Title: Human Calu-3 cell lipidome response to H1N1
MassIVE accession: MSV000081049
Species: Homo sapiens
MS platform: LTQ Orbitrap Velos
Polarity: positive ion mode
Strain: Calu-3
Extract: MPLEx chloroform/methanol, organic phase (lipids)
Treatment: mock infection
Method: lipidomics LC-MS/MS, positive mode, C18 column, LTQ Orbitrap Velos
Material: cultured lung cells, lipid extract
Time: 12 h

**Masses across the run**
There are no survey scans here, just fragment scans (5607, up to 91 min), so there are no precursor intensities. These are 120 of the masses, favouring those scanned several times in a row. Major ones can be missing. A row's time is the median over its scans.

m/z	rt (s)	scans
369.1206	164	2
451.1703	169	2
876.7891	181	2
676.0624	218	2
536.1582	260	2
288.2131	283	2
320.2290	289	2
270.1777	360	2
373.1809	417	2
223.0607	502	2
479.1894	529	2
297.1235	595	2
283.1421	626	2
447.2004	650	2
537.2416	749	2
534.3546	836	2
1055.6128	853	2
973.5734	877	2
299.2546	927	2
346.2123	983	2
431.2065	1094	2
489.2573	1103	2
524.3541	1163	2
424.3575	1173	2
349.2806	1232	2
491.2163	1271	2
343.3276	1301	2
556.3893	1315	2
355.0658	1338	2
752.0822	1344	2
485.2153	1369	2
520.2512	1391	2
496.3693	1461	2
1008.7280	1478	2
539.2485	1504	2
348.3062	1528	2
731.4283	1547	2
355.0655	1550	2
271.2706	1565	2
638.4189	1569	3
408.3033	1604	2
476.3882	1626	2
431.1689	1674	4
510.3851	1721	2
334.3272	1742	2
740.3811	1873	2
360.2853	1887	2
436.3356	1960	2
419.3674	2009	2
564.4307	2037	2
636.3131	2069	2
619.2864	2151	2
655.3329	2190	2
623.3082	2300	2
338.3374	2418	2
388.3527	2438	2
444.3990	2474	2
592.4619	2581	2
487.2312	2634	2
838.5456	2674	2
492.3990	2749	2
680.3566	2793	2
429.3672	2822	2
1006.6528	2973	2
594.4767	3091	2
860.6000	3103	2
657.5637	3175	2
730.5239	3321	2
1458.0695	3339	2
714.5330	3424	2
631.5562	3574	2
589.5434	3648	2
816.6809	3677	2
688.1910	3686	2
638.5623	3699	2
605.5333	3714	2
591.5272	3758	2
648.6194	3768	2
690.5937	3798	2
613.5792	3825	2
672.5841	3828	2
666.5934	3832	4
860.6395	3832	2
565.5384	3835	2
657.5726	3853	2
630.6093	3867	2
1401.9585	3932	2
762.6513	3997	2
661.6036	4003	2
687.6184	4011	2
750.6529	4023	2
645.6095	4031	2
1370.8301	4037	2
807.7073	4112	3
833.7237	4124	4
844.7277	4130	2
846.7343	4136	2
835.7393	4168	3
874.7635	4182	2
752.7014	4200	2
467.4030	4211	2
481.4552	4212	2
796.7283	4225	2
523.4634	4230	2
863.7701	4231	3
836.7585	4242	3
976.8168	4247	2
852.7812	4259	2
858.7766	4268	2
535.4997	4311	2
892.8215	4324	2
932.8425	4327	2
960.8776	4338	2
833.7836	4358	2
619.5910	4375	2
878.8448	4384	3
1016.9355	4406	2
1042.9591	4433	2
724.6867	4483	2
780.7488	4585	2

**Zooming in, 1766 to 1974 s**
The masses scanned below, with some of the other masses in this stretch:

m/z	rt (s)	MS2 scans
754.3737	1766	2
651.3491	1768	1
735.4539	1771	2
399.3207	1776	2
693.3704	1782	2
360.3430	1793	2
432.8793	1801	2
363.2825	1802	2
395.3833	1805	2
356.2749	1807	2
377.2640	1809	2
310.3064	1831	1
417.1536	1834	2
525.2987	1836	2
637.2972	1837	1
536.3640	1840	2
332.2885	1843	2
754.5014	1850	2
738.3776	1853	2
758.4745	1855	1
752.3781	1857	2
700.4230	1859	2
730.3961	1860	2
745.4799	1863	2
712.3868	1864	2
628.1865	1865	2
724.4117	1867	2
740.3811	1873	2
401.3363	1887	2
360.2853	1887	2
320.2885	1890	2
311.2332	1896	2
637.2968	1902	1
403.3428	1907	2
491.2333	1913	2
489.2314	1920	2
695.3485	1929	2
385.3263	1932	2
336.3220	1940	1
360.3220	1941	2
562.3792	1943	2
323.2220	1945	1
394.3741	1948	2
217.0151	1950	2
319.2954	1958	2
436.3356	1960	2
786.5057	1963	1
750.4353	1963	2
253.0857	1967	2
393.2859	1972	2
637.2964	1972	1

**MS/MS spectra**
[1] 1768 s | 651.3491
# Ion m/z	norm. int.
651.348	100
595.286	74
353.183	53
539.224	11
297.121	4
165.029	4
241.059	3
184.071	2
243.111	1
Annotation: Candidate ion formulas, none certain: C33H51N2O11+, score 0.11. Neutral losses: C4H8 to 595.286.

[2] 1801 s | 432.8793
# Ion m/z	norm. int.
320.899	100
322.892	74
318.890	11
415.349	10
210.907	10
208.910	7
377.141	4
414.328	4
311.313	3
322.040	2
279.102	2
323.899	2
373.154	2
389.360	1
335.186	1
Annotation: Reads as inorganic or metal-containing ion. This scan alone may not settle the call.

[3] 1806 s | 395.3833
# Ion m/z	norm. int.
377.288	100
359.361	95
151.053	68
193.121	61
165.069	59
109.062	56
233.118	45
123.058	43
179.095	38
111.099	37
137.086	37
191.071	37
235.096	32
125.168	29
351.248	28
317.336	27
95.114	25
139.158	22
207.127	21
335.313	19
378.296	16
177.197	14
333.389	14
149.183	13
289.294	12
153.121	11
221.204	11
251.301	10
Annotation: Neutral losses: 2 H2O to 359.361, C6H6 to 317.336.

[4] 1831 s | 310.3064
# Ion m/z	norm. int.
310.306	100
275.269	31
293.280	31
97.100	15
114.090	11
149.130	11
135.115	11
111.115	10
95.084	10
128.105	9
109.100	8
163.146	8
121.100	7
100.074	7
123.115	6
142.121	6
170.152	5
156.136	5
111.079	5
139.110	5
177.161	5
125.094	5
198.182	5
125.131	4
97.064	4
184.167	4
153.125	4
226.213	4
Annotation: Neutral losses: NH3 to 293.280, H2O + NH3 to 275.269.

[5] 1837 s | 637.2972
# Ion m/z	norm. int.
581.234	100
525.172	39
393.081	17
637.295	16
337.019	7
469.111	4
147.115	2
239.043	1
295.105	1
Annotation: Candidate ion formulas, none certain: C31H45N2O12+, score 0.13. Neutral losses: C4H8 to 581.234.

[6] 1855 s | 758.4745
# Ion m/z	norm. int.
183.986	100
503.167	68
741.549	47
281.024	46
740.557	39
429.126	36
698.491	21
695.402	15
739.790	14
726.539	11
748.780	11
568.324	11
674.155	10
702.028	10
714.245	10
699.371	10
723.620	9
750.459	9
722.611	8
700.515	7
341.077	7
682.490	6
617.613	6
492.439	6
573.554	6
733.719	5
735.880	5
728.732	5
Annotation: Ion formula probably C41H70NNaO8P+.

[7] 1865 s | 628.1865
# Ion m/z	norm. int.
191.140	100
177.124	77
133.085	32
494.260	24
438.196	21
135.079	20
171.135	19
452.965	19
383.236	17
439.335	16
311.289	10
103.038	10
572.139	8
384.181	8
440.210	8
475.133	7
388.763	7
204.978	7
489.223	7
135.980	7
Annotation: Ion formula probably C27H34NO16+. This scan alone may not settle the call.

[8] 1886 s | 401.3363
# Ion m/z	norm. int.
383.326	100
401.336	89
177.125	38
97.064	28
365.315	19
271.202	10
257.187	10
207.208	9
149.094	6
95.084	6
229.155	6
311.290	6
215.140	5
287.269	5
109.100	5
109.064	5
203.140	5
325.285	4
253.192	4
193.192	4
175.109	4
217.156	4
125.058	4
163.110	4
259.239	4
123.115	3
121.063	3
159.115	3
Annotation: Ion formula probably C22H45N2O4+. This scan alone may not settle the call.
Fragment ions:
  215.140 C10H19N2O3+
  217.156 C10H21N2O3+
  229.155 C11H21N2O3+
  257.187 C13H25N2O3+
  271.202 C14H27N2O3+
  287.269 C16H35N2O2+
  325.285 C19H37N2O2+ (loss of C3H8O2)
  365.315 C22H41N2O2+ (loss of 2 H2O)
  383.326 C22H43N2O3+ (loss of H2O)
  401.336 precursor

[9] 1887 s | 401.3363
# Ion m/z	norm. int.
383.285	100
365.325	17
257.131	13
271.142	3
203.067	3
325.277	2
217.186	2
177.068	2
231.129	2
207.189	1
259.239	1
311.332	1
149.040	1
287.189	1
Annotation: Ion formula probably C22H45N2O4+. This scan alone may not settle the call. Some main peaks are unassigned, so the spectrum may be mixed.

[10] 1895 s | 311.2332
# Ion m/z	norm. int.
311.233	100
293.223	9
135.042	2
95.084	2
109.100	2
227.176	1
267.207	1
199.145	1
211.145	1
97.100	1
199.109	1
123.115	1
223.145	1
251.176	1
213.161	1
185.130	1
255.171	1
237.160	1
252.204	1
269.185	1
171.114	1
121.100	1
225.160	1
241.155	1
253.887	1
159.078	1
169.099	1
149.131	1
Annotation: Formula only (level 4): C17H30N2O3, [M+H]+.
Fragment ions:
  199.109 C9H15N2O3+
  199.145 C10H19N2O2+
  211.145 C11H19N2O2+
  213.161 C11H21N2O2+ (loss of C6H10O)
  223.145 C12H19N2O2+ (loss of C5H12O)
  225.160 C12H21N2O2+ (loss of C5H10O)
  227.176 C12H23N2O2+ (loss of C5H8O)
  237.160 C13H21N2O2+ (loss of C4H10O)
  241.155 C12H21N2O3+ (loss of C5H10)
  251.176 C14H23N2O2+ (loss of C3H8O)
  255.171 C13H23N2O3+ (loss of C4H8)
  267.207 C15H27N2O2+ (loss of C2H4O)
  269.185 C14H25N2O3+ (loss of C3H6)
  293.223 C17H29N2O2+ (loss of H2O)
  311.233 precursor

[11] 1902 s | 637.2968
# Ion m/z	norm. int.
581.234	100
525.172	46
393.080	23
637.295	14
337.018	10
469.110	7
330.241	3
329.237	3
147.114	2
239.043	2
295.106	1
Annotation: Candidate ion formulas, none certain: C31H45N2O12+, score 0.13; C27H51NaO13P+, score 0.12. Neutral losses: C4H8 to 581.234.

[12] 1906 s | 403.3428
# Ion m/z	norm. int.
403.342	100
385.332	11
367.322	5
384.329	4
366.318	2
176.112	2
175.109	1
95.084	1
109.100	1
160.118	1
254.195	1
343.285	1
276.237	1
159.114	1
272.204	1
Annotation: Neutral losses: H2O to 385.332, 2 H2O to 367.322.

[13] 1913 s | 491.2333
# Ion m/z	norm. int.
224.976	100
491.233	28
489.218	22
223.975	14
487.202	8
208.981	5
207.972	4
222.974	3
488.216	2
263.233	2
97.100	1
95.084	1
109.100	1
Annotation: Ion formula probably C32H31N2O3+. This scan alone may not settle the call. Some main peaks are unassigned, so the spectrum may be mixed.

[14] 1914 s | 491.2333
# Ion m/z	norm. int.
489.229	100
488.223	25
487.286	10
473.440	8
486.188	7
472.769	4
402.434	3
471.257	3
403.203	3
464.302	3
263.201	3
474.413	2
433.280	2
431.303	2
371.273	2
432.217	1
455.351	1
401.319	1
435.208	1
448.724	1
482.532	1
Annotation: Ion formula probably C32H31N2O3+. This scan alone may not settle the call.

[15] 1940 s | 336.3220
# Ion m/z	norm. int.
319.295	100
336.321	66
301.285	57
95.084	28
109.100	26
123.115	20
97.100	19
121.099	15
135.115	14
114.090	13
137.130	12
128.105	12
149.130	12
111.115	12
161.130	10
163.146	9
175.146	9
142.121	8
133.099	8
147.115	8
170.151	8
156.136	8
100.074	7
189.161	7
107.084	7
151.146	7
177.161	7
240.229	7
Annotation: Neutral losses: NH3 to 319.295, H2O + NH3 to 301.285.

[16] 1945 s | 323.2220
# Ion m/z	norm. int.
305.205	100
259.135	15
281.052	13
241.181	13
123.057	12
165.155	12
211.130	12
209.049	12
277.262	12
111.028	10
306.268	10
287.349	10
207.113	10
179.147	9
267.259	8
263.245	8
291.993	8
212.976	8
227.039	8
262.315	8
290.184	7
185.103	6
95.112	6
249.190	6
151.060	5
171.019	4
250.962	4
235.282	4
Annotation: Ion formula probably C19H31O4+.

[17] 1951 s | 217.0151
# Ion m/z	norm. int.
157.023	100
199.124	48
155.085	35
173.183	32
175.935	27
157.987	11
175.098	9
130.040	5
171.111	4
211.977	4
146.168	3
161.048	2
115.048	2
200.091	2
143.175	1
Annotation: Not annotated.

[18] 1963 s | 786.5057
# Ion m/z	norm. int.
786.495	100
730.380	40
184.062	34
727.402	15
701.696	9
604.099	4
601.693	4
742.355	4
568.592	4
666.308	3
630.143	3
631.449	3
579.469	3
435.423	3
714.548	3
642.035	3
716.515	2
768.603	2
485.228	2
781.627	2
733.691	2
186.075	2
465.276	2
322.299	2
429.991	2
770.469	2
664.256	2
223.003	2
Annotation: Ion formula probably C45H73NO8P+. This ion alone may not settle the call.

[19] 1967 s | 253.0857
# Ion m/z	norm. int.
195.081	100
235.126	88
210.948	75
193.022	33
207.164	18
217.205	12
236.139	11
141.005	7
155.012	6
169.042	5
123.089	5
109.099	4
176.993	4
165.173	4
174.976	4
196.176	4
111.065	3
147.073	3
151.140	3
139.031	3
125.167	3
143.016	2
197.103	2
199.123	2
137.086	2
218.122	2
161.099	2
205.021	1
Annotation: Ion formula probably C16H13O3+. Some main peaks are unassigned, so the spectrum may be mixed.

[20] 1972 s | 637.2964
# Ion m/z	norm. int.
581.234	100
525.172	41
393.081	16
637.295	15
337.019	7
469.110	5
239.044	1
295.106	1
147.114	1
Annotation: Candidate ion formulas, none certain: C27H51NaO13P+, score 0.15; C31H45N2O12+, score 0.12. Neutral losses: C4H8 to 581.234.

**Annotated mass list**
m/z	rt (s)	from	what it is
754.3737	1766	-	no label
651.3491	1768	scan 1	no label
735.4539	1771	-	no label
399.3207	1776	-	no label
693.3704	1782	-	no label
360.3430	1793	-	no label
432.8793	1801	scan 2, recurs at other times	probably an inorganic or metal-containing ion (perhaps background, or a peak's tail)
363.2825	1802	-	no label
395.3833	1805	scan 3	no label
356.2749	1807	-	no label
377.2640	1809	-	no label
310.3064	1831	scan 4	no label
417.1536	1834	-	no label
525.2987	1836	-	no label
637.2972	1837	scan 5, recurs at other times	no label (perhaps background, or a peak's tail)
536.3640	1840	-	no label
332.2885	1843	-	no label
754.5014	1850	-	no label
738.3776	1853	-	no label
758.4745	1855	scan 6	tentatively C41H70NNaO8P+
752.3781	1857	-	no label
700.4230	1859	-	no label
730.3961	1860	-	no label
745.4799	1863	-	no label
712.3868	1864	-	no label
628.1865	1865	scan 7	tentatively C27H34NO16+
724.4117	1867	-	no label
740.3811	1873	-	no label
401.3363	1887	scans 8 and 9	tentatively C22H45N2O4+
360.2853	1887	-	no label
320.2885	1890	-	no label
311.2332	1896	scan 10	probably C17H30N2O3 [M+H]+
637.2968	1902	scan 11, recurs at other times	no label (perhaps background, or a peak's tail)
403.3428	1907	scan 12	no label
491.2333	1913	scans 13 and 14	tentatively C32H31N2O3+ (the spectrum may be mixed)
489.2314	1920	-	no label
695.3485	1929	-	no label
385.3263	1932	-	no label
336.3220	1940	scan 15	no label
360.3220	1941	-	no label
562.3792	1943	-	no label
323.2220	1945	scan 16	tentatively C19H31O4+
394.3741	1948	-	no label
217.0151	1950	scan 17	no label
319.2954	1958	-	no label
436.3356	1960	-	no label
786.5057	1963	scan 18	tentatively C45H73NO8P+
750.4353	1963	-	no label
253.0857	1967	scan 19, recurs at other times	tentatively C16H13O3+ (the spectrum may be mixed) (perhaps background, or a peak's tail)
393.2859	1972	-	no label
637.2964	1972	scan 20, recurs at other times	no label (perhaps background, or a peak's tail)